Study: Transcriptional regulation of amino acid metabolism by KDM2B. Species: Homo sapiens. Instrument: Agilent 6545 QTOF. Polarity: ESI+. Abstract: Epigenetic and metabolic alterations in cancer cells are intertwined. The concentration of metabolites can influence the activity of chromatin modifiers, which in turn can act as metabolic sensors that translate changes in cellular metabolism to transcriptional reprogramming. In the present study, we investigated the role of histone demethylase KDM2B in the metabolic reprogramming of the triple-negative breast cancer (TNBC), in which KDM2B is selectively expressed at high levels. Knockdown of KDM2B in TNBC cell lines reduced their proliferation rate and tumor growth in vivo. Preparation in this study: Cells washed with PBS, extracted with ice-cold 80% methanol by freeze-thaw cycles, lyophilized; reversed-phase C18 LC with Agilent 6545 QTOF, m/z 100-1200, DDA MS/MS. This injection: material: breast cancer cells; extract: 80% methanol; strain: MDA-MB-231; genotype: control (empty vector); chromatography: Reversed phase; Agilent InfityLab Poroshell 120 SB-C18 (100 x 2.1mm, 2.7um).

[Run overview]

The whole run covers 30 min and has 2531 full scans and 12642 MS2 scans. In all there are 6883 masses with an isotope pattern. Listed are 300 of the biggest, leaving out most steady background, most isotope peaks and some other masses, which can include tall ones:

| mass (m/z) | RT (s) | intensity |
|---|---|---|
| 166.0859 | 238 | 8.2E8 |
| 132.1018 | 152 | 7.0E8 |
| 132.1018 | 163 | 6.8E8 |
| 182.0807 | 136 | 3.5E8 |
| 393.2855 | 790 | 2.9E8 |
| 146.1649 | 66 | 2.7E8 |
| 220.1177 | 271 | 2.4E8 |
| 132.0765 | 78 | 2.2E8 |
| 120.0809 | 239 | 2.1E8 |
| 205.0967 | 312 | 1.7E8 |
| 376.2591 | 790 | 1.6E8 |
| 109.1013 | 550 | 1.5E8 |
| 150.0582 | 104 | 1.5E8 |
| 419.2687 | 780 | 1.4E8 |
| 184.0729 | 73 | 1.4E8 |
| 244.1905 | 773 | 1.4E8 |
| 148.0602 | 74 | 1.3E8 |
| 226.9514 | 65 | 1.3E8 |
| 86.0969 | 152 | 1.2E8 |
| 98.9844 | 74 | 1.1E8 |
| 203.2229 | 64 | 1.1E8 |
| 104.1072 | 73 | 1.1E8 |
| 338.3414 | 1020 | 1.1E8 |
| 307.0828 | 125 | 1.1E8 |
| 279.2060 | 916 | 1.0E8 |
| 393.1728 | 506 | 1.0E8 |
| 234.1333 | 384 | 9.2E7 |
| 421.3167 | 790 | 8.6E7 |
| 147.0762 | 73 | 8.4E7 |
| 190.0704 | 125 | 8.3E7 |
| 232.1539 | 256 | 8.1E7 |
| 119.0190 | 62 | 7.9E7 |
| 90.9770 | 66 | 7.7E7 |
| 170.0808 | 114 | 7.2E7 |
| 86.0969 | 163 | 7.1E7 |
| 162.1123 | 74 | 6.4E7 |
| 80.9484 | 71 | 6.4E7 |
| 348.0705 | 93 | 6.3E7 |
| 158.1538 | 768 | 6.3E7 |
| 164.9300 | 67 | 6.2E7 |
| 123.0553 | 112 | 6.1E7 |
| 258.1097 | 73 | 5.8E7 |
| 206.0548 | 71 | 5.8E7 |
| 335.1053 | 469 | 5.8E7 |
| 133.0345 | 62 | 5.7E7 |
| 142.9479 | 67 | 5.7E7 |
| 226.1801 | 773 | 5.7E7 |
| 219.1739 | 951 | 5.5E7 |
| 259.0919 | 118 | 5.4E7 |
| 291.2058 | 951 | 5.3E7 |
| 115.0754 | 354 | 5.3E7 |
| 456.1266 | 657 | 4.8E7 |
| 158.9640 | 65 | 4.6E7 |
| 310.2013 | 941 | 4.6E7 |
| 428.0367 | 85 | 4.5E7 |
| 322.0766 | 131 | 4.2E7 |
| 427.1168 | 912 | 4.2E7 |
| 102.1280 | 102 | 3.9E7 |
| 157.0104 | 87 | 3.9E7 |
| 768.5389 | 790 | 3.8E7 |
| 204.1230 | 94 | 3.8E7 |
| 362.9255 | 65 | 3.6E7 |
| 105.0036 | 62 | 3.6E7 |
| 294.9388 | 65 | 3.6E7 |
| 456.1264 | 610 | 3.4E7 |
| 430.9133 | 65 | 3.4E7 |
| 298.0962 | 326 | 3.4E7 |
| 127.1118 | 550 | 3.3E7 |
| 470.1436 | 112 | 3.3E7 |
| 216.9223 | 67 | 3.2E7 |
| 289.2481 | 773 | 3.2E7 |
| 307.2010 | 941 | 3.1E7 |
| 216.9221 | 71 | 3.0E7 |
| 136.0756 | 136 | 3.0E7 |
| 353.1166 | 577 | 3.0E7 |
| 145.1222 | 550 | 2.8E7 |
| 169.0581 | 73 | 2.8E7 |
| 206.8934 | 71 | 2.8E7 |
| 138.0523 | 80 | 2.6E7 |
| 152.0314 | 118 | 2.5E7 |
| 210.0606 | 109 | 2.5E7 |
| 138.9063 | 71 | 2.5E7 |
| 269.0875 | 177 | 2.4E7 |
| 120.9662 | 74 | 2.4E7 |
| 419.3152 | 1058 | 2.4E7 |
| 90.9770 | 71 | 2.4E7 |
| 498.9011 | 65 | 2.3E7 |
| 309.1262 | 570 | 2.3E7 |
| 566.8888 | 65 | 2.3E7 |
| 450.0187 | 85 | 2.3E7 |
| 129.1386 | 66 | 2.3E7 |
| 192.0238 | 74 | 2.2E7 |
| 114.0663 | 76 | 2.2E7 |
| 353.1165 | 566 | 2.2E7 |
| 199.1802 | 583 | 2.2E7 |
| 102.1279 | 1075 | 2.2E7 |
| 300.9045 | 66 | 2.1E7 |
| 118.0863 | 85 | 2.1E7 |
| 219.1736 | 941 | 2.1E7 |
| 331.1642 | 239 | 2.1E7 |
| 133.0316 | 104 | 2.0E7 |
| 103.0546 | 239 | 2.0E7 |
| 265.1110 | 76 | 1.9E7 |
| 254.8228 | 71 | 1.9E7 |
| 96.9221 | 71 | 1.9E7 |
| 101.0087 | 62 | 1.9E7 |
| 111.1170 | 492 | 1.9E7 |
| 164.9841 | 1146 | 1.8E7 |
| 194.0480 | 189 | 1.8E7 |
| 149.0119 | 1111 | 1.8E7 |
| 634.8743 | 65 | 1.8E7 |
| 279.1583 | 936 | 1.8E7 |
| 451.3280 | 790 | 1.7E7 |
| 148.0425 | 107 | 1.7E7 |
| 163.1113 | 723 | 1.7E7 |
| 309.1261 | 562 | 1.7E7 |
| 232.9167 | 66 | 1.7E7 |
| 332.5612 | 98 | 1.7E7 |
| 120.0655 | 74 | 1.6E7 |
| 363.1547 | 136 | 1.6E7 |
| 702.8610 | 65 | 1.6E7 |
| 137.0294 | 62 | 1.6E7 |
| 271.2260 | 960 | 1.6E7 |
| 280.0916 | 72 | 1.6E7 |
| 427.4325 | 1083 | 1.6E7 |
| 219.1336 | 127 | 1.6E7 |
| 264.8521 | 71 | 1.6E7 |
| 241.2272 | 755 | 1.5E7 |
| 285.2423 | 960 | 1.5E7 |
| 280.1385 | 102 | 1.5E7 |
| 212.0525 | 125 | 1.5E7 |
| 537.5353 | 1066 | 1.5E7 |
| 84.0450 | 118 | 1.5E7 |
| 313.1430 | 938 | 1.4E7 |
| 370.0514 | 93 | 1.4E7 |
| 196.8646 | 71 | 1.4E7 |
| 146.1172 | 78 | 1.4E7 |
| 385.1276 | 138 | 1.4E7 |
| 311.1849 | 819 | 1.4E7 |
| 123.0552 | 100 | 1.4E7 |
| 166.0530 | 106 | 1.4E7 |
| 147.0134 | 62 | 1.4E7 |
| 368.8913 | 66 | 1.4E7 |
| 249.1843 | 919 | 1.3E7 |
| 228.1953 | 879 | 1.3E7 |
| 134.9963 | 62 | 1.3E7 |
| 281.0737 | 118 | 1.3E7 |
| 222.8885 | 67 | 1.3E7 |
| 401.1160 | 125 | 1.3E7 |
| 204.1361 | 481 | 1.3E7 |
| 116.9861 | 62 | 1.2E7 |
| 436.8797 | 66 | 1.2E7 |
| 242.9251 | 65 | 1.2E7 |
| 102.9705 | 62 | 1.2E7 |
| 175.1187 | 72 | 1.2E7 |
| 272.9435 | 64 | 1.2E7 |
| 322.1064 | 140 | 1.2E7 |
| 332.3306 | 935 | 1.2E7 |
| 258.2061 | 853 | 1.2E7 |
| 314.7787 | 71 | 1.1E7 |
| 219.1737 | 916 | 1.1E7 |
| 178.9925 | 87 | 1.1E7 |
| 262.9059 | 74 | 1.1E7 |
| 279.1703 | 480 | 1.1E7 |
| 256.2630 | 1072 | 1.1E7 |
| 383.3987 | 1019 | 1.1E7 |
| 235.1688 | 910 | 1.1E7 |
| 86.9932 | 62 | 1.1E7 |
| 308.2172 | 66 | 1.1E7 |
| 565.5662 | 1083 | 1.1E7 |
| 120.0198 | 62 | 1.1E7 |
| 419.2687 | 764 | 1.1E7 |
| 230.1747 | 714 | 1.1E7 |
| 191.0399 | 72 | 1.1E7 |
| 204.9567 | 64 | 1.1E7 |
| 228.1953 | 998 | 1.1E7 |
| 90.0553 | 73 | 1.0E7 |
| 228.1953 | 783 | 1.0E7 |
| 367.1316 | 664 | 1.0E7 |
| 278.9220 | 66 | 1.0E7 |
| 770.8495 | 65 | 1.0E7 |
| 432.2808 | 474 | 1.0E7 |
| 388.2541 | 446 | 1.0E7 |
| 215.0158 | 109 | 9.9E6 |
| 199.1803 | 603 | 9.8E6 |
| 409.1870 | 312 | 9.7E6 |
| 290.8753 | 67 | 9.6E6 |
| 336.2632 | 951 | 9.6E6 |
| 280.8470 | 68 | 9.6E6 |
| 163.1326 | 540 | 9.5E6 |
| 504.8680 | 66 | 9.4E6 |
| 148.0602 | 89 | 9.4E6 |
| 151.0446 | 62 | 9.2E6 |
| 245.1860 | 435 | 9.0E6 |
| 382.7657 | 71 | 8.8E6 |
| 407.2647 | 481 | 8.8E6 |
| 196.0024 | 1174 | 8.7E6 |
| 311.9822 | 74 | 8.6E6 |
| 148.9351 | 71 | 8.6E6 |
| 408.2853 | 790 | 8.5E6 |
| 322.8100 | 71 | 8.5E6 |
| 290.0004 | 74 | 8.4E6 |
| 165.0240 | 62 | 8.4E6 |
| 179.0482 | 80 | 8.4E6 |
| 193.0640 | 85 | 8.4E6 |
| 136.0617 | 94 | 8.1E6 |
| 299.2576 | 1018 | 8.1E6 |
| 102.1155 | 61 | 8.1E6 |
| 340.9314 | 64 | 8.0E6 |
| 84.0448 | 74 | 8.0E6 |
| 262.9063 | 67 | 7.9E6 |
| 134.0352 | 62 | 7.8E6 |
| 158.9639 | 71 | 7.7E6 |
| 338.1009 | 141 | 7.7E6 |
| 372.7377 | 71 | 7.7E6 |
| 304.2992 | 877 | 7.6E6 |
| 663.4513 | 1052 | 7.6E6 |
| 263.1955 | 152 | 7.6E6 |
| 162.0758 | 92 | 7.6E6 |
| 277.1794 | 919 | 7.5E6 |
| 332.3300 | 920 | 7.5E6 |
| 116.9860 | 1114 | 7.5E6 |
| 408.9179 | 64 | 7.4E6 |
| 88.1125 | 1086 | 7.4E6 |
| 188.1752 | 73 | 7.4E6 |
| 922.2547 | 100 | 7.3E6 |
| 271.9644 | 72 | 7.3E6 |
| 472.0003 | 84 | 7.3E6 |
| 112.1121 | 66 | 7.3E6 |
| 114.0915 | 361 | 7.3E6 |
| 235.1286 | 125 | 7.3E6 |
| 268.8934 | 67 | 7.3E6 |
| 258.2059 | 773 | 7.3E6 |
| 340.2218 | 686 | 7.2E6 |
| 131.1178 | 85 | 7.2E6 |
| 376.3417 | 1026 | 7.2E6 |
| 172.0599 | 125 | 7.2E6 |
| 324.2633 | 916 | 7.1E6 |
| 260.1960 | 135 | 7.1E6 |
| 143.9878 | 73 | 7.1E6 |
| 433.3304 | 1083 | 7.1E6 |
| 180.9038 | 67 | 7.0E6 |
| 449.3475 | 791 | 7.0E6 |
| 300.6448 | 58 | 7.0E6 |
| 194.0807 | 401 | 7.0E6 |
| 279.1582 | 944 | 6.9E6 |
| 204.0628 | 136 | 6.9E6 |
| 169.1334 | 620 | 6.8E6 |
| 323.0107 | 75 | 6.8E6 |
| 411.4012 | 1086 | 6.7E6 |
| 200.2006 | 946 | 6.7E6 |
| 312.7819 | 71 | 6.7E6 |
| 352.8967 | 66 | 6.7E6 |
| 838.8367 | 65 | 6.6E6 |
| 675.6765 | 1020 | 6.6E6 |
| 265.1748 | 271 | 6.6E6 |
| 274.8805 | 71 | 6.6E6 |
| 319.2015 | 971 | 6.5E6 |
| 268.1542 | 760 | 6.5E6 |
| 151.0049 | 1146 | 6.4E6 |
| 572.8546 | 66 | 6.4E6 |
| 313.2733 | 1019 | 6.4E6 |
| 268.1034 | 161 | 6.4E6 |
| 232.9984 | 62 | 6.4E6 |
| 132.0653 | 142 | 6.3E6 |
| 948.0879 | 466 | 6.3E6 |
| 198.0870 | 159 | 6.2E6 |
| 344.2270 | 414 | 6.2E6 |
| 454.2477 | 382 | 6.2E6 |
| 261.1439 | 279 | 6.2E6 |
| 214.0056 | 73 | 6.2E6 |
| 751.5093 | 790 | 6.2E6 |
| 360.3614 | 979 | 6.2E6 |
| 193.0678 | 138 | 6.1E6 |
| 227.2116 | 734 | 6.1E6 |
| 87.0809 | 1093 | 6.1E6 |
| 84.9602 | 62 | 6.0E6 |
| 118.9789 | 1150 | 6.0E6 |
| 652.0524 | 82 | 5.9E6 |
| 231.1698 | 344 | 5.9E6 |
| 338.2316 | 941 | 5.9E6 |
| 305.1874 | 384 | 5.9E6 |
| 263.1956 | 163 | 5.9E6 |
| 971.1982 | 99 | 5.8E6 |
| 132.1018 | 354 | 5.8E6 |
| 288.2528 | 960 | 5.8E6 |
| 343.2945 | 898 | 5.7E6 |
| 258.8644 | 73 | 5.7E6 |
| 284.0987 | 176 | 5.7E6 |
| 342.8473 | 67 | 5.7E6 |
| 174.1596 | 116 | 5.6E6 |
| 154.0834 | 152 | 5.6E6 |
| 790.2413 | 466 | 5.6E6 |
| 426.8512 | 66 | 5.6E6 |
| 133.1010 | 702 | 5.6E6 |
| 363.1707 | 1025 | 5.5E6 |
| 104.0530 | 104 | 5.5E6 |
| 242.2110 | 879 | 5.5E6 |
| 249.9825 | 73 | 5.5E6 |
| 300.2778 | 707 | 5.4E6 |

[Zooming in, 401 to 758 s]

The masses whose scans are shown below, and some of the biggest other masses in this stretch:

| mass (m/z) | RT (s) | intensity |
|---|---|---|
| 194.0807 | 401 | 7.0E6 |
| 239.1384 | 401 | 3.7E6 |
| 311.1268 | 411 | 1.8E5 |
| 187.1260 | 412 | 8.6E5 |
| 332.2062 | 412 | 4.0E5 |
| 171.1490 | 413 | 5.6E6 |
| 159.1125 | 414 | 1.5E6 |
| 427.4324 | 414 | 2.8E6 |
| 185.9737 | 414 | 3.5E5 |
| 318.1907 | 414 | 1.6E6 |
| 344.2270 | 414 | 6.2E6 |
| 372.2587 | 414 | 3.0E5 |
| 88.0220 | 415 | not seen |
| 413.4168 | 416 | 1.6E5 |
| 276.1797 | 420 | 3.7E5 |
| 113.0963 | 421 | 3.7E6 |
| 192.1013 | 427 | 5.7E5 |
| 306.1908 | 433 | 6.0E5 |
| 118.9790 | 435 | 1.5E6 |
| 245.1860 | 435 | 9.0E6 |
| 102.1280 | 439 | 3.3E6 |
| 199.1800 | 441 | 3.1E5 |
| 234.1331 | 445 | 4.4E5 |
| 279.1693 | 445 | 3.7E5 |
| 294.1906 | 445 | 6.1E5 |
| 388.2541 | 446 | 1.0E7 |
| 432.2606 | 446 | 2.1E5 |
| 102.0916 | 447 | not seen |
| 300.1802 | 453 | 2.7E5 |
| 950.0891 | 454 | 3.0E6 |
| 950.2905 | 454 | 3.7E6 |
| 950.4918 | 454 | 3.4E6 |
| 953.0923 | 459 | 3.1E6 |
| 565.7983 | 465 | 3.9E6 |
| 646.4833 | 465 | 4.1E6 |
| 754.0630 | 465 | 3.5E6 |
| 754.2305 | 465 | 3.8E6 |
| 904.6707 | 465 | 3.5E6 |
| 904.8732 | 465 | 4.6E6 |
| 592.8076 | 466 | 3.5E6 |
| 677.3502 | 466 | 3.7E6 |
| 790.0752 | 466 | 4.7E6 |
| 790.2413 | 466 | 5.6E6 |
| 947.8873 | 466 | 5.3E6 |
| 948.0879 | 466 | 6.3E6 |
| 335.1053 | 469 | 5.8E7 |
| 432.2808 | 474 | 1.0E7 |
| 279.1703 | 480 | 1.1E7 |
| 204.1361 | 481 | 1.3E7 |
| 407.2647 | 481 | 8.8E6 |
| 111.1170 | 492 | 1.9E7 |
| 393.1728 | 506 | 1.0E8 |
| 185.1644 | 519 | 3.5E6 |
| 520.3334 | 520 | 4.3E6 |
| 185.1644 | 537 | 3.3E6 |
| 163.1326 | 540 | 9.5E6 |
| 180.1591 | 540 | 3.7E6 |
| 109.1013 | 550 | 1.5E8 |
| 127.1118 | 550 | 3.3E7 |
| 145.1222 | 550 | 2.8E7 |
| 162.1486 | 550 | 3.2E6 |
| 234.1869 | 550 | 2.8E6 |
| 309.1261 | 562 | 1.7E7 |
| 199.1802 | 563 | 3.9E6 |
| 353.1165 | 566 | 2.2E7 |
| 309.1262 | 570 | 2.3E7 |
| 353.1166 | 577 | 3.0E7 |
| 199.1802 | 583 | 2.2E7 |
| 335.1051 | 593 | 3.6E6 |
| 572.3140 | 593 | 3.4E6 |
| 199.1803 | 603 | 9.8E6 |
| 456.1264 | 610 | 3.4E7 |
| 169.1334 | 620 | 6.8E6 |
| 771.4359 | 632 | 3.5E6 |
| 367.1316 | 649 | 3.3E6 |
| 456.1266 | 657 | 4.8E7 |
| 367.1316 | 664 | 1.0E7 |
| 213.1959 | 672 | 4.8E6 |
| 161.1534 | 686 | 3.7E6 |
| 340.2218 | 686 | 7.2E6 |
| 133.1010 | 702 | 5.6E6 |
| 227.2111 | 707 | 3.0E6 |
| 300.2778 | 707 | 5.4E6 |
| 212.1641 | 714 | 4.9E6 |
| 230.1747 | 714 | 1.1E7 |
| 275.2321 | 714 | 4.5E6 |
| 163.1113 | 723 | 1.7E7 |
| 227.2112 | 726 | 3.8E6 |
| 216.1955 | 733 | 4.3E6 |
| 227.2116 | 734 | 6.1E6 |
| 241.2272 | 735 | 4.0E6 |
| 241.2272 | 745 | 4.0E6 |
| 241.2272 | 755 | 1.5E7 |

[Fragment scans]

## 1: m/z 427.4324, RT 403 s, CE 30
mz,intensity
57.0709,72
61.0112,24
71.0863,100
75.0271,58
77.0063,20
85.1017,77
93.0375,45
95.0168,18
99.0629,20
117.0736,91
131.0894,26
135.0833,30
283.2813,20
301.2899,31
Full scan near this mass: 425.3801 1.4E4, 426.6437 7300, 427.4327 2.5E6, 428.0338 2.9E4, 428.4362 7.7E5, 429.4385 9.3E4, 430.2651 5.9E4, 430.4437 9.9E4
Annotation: Small ions: 85.1017 C6H13+, 71.0863 C5H11+.

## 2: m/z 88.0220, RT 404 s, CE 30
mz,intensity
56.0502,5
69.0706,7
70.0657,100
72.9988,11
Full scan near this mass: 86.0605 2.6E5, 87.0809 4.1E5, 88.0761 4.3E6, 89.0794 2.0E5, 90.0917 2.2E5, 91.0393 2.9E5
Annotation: Small ions: 56.0502 C3H6N+.

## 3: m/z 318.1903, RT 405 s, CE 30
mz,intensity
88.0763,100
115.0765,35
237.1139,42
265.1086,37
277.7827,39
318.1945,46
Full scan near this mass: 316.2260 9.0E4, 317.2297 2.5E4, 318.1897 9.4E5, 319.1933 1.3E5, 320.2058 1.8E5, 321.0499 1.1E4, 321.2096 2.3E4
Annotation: Best ion formula, uncertain: C15H28NO6+. Confidence 0.78.
Peaks:
88.0763 C4H10NO+
115.0765 C6H11O2+
237.1139 C13H17O4+
318.1945 precursor

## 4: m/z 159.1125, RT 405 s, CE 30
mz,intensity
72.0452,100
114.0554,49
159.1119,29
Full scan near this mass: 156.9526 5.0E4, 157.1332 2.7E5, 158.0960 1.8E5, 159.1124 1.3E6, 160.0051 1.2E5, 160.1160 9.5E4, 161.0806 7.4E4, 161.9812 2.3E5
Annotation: Tentatively N,N-dimethylmorpholine-4-carboxamide, CN(C)C(=O)N1CCOCC1 or a related isomer (C7H14N2O2, [M+H]+). Confidence 0.51.
Peaks:
72.0452 C3H6NO+
114.0554 C5H8NO2+
159.1119 precursor
Candidates for C7H14N2O2 [M+H]+, with the chance of each:
N,N-dimethylmorpholine-4-carboxamide, CN(C)C(=O)N1CCOCC1, p=0.40
other, p=0.60

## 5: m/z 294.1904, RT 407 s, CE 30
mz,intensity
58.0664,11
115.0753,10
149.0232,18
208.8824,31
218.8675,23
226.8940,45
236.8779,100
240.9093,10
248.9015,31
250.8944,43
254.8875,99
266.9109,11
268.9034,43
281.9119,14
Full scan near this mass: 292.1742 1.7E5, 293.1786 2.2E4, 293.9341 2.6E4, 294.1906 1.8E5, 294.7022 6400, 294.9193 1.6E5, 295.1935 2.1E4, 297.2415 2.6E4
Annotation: Reads as inorganic or metal-containing ion. Confidence 0.80. The spectrum may be mixed.

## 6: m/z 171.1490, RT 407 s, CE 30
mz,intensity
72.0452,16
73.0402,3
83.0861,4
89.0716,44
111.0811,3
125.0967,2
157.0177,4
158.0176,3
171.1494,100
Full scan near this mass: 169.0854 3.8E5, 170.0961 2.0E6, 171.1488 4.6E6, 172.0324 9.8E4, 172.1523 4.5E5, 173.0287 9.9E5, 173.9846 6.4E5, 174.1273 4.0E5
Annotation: [M+H]+ of C9H18N2O; best candidate, uncertain: 3-Cyclohexyl-1,1-dimethylurea, CN(C)C(=O)NC1CCCCC1. Confidence 0.64.
Peaks:
72.0452 C3H6NO+
73.0402 C2H5N2O+
83.0861 C6H11+
89.0716 C3H9N2O+
111.0811 C7H11O+
125.0967 C8H13O+
171.1494 precursor
Candidates for C9H18N2O [M+H]+, with the chance of each:
3-Cyclohexyl-1,1-dimethylurea, CN(C)C(=O)NC1CCCCC1, p=0.64
other, p=0.36

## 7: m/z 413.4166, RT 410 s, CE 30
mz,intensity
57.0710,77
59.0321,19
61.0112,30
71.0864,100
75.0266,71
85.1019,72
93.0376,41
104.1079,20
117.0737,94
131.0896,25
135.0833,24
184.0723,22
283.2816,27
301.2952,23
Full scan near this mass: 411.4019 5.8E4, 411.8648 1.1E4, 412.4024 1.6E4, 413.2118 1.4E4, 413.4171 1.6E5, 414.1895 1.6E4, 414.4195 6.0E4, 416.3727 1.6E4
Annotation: Small ions: 104.1079 C5H14NO+, 85.1019 C6H13+, 71.0864 C5H11+. Commonly read as 104.1079 (choline), though other structures fit.

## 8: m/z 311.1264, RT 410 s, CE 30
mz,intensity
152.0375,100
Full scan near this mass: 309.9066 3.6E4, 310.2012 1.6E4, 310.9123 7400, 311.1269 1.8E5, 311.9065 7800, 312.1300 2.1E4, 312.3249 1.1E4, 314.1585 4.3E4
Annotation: Likely formula C11H22N2O6S ([M+H]+, ion C11H23N2O6S+).

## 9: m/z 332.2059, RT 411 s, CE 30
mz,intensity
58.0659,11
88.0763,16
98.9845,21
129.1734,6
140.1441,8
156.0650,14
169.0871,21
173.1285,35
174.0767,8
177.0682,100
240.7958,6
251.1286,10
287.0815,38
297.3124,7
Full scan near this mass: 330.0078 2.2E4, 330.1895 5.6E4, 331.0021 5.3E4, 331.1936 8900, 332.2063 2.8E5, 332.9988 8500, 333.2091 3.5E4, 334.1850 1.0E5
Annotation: Small ions: 174.0767 C7H12NO4+, 169.0871 C9H13O3+, 140.1441 C9H18N+, 88.0763 C4H10NO+.

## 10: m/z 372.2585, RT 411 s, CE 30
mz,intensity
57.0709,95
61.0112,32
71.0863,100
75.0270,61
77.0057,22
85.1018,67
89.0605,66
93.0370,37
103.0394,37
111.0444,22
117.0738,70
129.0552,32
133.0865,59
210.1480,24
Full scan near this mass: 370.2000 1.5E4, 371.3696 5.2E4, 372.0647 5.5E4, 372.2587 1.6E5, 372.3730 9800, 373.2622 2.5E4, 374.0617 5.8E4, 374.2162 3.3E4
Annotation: Best ion formula, uncertain: C16H38NO8+. This spectrum alone may not be enough to confirm it. Confidence 0.69.
Peaks:
57.0709 C4H9+
71.0863 C5H11+
85.1018 C6H13+
89.0605 C4H9O2+
103.0394 C4H7O3+
111.0444 C6H7O2+
129.0552 C6H9O3+
133.0865 C6H13O3+
Candidates for C16H34O8 [M+NH4]+, with the chance of each:
CCOCCOCCOCCOCCOCCOCCOCCO, p=0.45
other, p=0.55

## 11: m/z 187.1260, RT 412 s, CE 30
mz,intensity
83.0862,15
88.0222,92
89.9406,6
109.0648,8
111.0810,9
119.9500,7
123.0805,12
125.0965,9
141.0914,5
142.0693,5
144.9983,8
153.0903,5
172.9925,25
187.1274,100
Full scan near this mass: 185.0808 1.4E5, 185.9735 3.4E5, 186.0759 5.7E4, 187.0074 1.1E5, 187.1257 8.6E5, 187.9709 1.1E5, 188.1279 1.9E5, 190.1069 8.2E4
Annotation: Likely formula C9H18N2S ([M+H]+, ion C9H19N2S+). Confidence 0.74.
Peaks:
83.0862 C6H11+
88.0222 C3H6NS+
142.0693 C7H12NS+
187.1274 precursor
Candidates for C9H18N2S [M+H]+, with the chance of each:
3-cyclohexyl-1,1-dimethylthiourea, CN(C)C(=S)NC1CCCCC1, p=0.45
other, p=0.55

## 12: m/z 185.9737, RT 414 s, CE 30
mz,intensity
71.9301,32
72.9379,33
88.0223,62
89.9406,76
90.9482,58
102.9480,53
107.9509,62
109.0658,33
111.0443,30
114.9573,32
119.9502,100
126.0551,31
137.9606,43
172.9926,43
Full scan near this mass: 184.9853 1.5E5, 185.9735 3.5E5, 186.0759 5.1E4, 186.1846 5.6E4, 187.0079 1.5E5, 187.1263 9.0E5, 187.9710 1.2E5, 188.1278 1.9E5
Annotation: Reads as inorganic or metal-containing ion. Confidence 0.80.

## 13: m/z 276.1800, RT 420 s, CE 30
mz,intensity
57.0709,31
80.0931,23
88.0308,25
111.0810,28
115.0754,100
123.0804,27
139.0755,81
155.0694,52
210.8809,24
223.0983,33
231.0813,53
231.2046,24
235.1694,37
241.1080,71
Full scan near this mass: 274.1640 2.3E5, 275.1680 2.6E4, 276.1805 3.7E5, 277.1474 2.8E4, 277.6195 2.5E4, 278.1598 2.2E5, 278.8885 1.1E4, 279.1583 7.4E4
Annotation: Best ion formula, uncertain: C13H26NO5+. Much of the strong signal is not assigned to this ion.

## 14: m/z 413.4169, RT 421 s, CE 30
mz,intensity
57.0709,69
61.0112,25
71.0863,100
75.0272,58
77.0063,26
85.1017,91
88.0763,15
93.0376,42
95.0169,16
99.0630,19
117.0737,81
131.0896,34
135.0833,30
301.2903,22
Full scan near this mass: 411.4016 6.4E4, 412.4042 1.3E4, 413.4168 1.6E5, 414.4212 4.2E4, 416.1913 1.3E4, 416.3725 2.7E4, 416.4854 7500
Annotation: Small ions: 88.0763 C4H10NO+, 85.1017 C6H13+, 71.0863 C5H11+.

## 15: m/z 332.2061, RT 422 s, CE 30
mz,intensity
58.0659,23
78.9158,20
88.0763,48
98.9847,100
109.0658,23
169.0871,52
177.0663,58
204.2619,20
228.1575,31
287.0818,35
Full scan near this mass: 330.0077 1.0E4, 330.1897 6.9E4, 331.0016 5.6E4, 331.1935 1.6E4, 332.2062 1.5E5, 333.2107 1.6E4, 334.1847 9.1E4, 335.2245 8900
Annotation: Small ions: 169.0871 C9H13O3+, 109.0658 C7H9O+, 88.0763 C4H10NO+.

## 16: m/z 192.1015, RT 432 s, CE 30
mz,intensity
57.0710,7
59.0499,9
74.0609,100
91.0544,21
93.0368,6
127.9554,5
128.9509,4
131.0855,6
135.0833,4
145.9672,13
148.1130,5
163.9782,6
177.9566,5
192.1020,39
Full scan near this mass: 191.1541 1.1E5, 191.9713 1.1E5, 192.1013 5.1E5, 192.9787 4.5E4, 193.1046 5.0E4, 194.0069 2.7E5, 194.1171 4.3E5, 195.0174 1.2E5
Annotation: Ion formula C11H14NO2+; adduct and structure open. May be an in-source fragment. Confidence 0.99.
Peaks:
57.0710 C4H9+
59.0499 C3H7O+
74.0609 C3H8NO+
91.0544 C7H7+
131.0855 C10H11+
148.1130 C10H14N+
192.1020 precursor

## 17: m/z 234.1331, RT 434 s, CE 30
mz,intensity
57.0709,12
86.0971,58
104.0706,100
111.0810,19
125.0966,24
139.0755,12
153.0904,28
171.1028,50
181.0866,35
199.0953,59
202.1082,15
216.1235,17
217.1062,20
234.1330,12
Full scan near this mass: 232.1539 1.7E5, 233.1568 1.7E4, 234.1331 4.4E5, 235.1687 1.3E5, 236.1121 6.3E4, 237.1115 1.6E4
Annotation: Ion formula C10H20NO5+; adduct and structure open. Confidence 1.00.
Peaks:
57.0709 C4H9+
111.0810 C7H11O+
125.0966 C8H13O+
139.0755 C8H11O2+
171.1028 C9H15O3+
181.0866 C10H13O3+
202.1082 C9H16NO4+
216.1235 C10H18NO4+
234.1330 precursor

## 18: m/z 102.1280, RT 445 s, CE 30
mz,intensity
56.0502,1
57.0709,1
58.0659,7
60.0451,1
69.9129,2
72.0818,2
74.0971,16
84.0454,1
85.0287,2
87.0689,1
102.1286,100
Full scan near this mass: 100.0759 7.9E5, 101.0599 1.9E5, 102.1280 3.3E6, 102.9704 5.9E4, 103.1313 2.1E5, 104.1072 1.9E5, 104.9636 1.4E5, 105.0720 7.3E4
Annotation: [M+H]+ of C6H15N, probably Triethylamine, CCN(CC)CC. Confidence 0.76. Class: Organonitrogen compounds.
Peaks:
57.0709 C4H9+
58.0659 C3H8N+
72.0818 C4H10N+
74.0971 C4H12N+
102.1286 precursor
Candidates for C6H15N [M+H]+, with the chance of each:
Triethylamine, CCN(CC)CC, p=0.76
other, p=0.24

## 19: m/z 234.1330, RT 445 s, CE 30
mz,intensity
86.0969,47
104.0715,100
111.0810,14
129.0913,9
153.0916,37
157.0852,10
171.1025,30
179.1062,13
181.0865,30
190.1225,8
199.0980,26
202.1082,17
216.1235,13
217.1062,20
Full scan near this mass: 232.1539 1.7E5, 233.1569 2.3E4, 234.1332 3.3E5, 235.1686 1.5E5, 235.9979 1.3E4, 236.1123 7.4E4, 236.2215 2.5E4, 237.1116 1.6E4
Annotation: Ion formula C10H20NO5+; adduct and structure open. Confidence 1.00.
Peaks:
111.0810 C7H11O+
129.0913 C7H13O2+
153.0916 C9H13O2+
171.1025 C9H15O3+
181.0865 C10H13O3+
199.0980 C10H15O4+
202.1082 C9H16NO4+
216.1235 C10H18NO4+

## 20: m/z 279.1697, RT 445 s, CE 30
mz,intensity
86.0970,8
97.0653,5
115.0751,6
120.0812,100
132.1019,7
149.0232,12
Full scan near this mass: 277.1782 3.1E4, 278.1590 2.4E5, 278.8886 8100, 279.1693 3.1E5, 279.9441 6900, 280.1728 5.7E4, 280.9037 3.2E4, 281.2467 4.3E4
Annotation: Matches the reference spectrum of H-Phe-Leu-OH. Formula C15H22N2O3, ion [M+H]+, structure CC(C)CC(NC(=O)C(N)Cc1ccccc1)C(=O)O. Ambiguous: Phenylalanylisoleucine (CCC(C)C(NC(=O)C(N)Cc1ccccc1)C(=O)O) fits too. (Organic acids and derivatives > Carboxylic acids and derivatives).
Peaks:
86.0970 C5H12N+
120.0812 C8H10N+
132.1019 C6H14NO2+

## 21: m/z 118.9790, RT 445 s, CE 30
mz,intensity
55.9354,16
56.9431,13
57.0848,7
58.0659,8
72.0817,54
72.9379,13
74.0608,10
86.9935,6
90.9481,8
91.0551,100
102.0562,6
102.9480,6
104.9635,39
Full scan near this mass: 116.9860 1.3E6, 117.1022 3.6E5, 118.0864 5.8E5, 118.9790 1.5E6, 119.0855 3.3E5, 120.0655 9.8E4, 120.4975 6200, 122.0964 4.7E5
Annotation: Reads as inorganic or metal-containing ion. A better scan would help confirm this. Confidence 0.78.

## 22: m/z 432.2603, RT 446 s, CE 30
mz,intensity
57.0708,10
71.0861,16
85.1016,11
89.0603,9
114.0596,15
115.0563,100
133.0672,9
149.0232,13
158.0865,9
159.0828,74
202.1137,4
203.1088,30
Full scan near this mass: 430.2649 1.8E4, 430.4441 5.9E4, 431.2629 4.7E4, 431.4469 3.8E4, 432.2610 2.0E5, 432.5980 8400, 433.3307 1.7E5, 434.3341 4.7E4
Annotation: Small ions: 89.0603 C4H9O2+, 85.1016 C6H13+, 71.0861 C5H11+.

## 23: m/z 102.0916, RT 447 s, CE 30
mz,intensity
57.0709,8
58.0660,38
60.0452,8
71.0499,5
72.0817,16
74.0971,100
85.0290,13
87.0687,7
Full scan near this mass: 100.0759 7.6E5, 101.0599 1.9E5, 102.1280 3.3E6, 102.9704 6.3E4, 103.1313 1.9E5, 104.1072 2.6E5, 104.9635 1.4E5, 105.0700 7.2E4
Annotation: Ion formula C5H12NO+; adduct and structure open. Confidence 1.00.
Peaks:
57.0709 C4H9+
58.0660 C3H8N+
60.0452 C2H6NO+
71.0499 C4H7O+
72.0817 C4H10N+
74.0971 C4H12N+

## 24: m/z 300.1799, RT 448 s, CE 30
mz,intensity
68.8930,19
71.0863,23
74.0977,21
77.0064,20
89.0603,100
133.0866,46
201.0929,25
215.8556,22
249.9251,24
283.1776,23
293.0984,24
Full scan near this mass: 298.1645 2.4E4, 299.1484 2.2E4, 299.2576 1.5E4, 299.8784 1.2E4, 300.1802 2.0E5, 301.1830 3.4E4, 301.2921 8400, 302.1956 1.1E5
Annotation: Ion formula C15H26NO5+; adduct and structure open. Confidence 0.99.
Peaks:
71.0863 C5H11+
74.0977 C4H12N+
89.0603 C4H9O2+
133.0866 C6H13O3+

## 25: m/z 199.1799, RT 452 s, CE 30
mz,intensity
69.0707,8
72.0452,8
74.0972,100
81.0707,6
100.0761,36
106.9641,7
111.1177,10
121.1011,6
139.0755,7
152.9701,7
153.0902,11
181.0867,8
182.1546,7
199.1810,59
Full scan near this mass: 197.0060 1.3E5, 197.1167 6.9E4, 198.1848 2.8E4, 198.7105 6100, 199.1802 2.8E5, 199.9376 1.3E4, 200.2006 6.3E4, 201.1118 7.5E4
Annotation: Likely formula C11H22N2O ([M+H]+, ion C11H23N2O+). Confidence 0.90. Class: Organic carbonic acids and derivatives.
Peaks:
69.0707 C5H9+
72.0452 C3H6NO+
74.0972 C4H12N+
81.0707 C6H9+
100.0761 C5H10NO+
111.1177 C8H15+
121.1011 C9H13+
182.1546 C11H20NO+
199.1810 precursor
Candidates for C11H22N2O [M+H]+, with the chance of each:
3-cyclohexyl-1,1-diethylurea, CCN(CC)C(=O)NC1CCCCC1, p=0.42
3-(cyclopentylmethyl)-1,1-diethylurea, CCN(CC)C(=O)NCC1CCCC1, p=0.06
other, p=0.52

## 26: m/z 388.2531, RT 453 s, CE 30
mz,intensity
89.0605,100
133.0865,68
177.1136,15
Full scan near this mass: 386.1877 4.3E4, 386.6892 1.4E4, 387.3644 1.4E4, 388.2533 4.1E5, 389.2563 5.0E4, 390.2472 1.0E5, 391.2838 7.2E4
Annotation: Best structure, with high confidence: Octaethylene glycol, OCCOCCOCCOCCOCCOCCOCCOCCO (C16H34O9, [M+NH4]+). Confidence 0.91. Class: Organooxygen compounds.
Peaks:
89.0605 C4H9O2+ from *CCOCCO
133.0865 C6H13O3+ from *CCOCCOCCO
177.1136 C8H17O4+ from *CCOCCOCCOCCO
Candidates for C16H34O9 [M+NH4]+, with the chance of each:
Octaethylene glycol, OCCOCCOCCOCCOCCOCCOCCOCCO, p=0.91
other, p=0.09

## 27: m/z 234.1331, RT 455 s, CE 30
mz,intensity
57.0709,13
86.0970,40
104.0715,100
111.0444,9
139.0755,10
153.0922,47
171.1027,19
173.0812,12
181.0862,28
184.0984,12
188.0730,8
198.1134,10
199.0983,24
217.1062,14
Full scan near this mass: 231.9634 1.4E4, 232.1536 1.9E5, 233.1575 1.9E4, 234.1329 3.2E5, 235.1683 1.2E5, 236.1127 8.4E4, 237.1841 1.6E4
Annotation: Ion formula C10H20NO5+; adduct and structure open. Confidence 1.00.
Peaks:
57.0709 C4H9+
111.0444 C6H7O2+
139.0755 C8H11O2+
153.0922 C9H13O2+
171.1027 C9H15O3+
173.0812 C8H13O4+
181.0862 C10H13O3+
184.0984 C9H14NO3+
198.1134 C10H16NO3+

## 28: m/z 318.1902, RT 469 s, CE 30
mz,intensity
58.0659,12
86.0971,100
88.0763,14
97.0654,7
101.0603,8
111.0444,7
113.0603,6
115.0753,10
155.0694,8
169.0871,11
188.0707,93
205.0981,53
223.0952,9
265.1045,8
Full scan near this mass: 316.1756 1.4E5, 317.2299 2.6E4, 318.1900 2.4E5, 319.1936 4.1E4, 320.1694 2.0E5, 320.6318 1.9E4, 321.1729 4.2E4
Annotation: Best ion formula, uncertain: C15H28NO6+. A better scan would help confirm this. Confidence 0.78.
Peaks:
58.0659 C3H8N+
86.0971 C5H12N+
88.0763 C4H10NO+
97.0654 C6H9O+
101.0603 C5H9O2+
111.0444 C6H7O2+
113.0603 C6H9O2+
115.0753 C6H11O2+
169.0871 C9H13O3+

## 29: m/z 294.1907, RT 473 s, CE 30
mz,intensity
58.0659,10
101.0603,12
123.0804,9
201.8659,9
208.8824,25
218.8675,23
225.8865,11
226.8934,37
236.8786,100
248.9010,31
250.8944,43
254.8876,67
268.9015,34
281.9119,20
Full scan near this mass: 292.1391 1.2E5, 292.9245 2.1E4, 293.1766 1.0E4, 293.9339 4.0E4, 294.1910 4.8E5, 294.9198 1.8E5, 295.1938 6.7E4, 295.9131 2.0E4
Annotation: Reads as inorganic or metal-containing ion. Confidence 0.80.

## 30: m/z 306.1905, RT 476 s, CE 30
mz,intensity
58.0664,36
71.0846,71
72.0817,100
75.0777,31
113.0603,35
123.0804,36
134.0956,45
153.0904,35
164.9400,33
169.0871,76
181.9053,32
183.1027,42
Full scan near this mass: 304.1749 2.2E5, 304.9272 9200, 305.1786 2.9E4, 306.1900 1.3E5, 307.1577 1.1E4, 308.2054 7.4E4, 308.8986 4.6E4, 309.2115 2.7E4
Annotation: Best ion formula, uncertain: C14H28NO6+. A better scan would help confirm this.

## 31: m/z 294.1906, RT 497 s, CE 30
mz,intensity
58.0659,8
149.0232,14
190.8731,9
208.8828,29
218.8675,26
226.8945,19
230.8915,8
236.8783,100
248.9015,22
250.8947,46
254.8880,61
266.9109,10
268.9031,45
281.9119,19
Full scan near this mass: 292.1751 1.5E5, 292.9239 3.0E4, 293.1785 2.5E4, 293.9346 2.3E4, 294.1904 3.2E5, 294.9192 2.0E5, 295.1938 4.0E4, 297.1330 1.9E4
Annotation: Reads as inorganic or metal-containing ion. Confidence 0.80.

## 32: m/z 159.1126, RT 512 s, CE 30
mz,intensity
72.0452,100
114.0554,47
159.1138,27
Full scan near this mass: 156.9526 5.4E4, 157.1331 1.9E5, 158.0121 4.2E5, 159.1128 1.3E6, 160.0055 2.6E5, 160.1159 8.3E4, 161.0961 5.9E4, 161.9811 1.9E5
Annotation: [M+H]+ of C7H14N2O2; best candidate, uncertain: N,N-dimethylmorpholine-4-carboxamide, CN(C)C(=O)N1CCOCC1. Confidence 0.55.
Peaks:
72.0452 C3H6NO+
114.0554 C5H8NO2+
159.1138 precursor
Candidates for C7H14N2O2 [M+H]+, with the chance of each:
N,N-dimethylmorpholine-4-carboxamide, CN(C)C(=O)N1CCOCC1, p=0.55
other, p=0.45

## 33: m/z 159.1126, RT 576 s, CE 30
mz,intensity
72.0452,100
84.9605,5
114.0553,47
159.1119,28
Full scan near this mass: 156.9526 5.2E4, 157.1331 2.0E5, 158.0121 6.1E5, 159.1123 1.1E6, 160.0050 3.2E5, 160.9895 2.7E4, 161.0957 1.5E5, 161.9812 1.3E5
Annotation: [M+H]+ of C7H14N2O2; best candidate, uncertain: N,N-dimethylmorpholine-4-carboxamide, CN(C)C(=O)N1CCOCC1. Confidence 0.55.
Peaks:
72.0452 C3H6NO+
114.0553 C5H8NO2+
159.1119 precursor
Candidates for C7H14N2O2 [M+H]+, with the chance of each:
N,N-dimethylmorpholine-4-carboxamide, CN(C)C(=O)N1CCOCC1, p=0.55
other, p=0.45

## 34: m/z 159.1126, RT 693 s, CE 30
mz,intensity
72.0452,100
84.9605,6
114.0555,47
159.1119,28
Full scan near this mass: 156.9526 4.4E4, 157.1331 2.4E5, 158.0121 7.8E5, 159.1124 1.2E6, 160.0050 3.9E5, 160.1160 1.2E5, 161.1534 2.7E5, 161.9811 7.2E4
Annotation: [M+H]+ of C7H14N2O2; best candidate, uncertain: N,N-dimethylmorpholine-4-carboxamide, CN(C)C(=O)N1CCOCC1. Confidence 0.55.
Peaks:
72.0452 C3H6NO+
114.0555 C5H8NO2+
159.1119 precursor
Candidates for C7H14N2O2 [M+H]+, with the chance of each:
N,N-dimethylmorpholine-4-carboxamide, CN(C)C(=O)N1CCOCC1, p=0.55
other, p=0.45

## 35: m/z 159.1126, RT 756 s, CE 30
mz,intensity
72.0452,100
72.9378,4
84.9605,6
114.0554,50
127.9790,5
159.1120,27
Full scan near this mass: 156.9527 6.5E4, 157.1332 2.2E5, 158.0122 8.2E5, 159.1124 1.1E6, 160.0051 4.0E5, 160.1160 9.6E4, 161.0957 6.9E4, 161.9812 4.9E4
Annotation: [M+H]+ of C7H14N2O2; best candidate, uncertain: N,N-dimethylmorpholine-4-carboxamide, CN(C)C(=O)N1CCOCC1. Confidence 0.55.
Peaks:
72.0452 C3H6NO+
114.0554 C5H8NO2+
159.1120 precursor
Candidates for C7H14N2O2 [M+H]+, with the chance of each:
N,N-dimethylmorpholine-4-carboxamide, CN(C)C(=O)N1CCOCC1, p=0.55
other, p=0.45

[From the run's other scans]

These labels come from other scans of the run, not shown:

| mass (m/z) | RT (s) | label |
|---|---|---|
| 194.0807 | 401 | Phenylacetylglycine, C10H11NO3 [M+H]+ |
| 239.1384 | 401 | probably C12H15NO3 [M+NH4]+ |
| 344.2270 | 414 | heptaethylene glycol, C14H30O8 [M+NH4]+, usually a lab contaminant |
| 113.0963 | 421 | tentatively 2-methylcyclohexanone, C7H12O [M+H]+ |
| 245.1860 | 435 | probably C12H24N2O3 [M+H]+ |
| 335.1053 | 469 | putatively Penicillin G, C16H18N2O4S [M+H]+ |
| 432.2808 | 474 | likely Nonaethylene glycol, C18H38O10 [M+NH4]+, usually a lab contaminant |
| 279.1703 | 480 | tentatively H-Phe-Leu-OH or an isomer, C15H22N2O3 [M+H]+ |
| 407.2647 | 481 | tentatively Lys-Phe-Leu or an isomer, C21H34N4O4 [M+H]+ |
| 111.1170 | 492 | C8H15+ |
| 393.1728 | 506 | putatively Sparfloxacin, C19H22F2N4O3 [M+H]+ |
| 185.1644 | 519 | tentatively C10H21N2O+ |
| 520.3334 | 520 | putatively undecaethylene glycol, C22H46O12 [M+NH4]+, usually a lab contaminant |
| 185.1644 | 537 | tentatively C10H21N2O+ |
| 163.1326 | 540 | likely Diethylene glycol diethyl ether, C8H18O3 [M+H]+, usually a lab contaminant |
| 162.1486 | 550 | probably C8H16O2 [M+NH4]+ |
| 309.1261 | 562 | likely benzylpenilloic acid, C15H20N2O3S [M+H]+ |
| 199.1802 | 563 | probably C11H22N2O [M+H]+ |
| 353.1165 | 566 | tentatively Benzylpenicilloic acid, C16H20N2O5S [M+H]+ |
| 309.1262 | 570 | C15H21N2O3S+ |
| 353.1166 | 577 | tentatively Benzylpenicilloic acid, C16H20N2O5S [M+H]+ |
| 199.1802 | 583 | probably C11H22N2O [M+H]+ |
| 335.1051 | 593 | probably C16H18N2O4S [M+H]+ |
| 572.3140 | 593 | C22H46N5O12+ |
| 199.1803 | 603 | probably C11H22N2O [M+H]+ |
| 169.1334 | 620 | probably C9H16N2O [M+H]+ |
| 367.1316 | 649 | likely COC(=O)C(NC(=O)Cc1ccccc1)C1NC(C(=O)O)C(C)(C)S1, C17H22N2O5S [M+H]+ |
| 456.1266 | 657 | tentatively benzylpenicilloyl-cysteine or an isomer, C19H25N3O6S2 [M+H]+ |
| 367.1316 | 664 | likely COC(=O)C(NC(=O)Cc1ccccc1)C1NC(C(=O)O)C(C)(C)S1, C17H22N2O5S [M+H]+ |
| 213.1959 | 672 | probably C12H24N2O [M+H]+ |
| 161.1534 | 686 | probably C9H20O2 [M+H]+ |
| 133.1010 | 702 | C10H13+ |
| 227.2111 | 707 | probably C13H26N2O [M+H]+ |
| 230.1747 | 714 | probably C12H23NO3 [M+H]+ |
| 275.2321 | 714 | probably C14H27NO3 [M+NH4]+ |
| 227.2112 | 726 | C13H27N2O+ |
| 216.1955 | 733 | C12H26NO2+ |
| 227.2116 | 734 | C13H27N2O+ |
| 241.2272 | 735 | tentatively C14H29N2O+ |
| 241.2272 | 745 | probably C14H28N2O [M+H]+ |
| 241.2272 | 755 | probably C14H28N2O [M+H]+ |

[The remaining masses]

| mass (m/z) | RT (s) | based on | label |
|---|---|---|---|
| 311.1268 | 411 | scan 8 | probably C11H22N2O6S [M+H]+ |
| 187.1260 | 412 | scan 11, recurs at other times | probably C9H18N2S [M+H]+ (perhaps background, or a peak's tail) |
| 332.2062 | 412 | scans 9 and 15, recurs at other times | unassigned (perhaps background, or a peak's tail) |
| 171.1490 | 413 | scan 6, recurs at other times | tentatively 3-Cyclohexyl-1,1-dimethylurea, C9H18N2O [M+H]+ (perhaps background, or a peak's tail) |
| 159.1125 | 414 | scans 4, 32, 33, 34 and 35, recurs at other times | tentatively N,N-dimethylmorpholine-4-carboxamide or an isomer, C7H14N2O2 [M+H]+ (perhaps background, or a peak's tail) |
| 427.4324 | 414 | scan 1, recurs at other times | unassigned (perhaps background, or a peak's tail) |
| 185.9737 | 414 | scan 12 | probably an inorganic or metal-containing ion |
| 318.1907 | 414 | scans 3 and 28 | tentatively C15H28NO6+ |
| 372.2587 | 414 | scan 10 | tentatively C16H38NO8+ |
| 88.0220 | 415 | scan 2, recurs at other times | unassigned (perhaps background, or a peak's tail) |
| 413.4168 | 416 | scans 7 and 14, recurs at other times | unassigned (perhaps background, or a peak's tail) |
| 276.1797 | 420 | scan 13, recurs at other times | tentatively C13H26NO5+ (the spectrum may be mixed) (perhaps background, or a peak's tail) |
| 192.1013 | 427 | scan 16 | C11H14NO2+ |
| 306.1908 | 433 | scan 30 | tentatively C14H28NO6+ |
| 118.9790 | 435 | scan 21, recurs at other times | probably an inorganic or metal-containing ion (perhaps background, or a peak's tail) |
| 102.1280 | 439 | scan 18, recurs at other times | likely Triethylamine, C6H15N [M+H]+, usually a lab contaminant (perhaps background, or a peak's tail) |
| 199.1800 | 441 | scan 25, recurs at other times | probably C11H22N2O [M+H]+ (perhaps background, or a peak's tail) |
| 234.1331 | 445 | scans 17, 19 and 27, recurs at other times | C10H20NO5+ (perhaps background, or a peak's tail) |
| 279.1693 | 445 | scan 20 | putatively H-Phe-Leu-OH or an isomer, C15H22N2O3 [M+H]+ |
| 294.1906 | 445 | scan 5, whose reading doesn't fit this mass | unassigned |
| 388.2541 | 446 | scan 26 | Octaethylene glycol, C16H34O9 [M+NH4]+, usually a lab contaminant |
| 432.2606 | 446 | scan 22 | unassigned |
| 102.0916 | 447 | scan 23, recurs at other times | C5H12NO+ (not in the survey scan, so doubtful) (perhaps background, or a peak's tail) |
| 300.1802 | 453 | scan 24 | C15H26NO5+ |
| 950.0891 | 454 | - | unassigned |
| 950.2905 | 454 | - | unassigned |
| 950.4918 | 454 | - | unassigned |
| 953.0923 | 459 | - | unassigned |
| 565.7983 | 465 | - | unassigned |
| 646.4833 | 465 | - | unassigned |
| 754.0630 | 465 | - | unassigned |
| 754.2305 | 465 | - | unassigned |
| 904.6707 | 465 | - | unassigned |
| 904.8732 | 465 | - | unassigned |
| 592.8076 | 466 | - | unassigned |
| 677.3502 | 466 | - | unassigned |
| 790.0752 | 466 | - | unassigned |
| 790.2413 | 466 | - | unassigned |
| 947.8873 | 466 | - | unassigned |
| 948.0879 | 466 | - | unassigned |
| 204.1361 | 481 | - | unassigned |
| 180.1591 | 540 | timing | probably [M+NH4]+ of the molecule that gives 163.1326 (likely Diethylene glycol diethyl ether), usually a lab contaminant |
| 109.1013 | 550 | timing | probably [M+H-2H2O]+ of the molecule that gives 162.1486 (C8H16O2) |
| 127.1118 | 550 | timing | probably [M+H-H2O]+ of the molecule that gives 162.1486 (C8H16O2) |
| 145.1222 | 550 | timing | probably [M+H]+ of the molecule that gives 162.1486 (C8H16O2) |
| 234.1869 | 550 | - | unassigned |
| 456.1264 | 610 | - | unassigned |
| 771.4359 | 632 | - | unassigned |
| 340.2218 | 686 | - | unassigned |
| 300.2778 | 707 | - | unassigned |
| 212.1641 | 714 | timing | probably [M+H-H2O]+ of the molecule that gives 230.1747 (C12H23NO3) |
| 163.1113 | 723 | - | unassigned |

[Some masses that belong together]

- At 540 s, 2 masses probably come from one molecule, likely Diethylene glycol diethyl ether (C8H18O3), usually a lab contaminant: 163.1326 [M+H]+ and 180.1591 [M+NH4]+.
- At 550 s, 4 masses probably come from one molecule, C8H16O2: 162.1486 [M+NH4]+, 145.1222 [M+H]+, 127.1118 [M+H-H2O]+ and 109.1013 [M+H-2H2O]+.
- At 714 s, 2 masses probably come from one molecule, C12H23NO3: 230.1747 [M+H]+ and 212.1641 [M+H-H2O]+.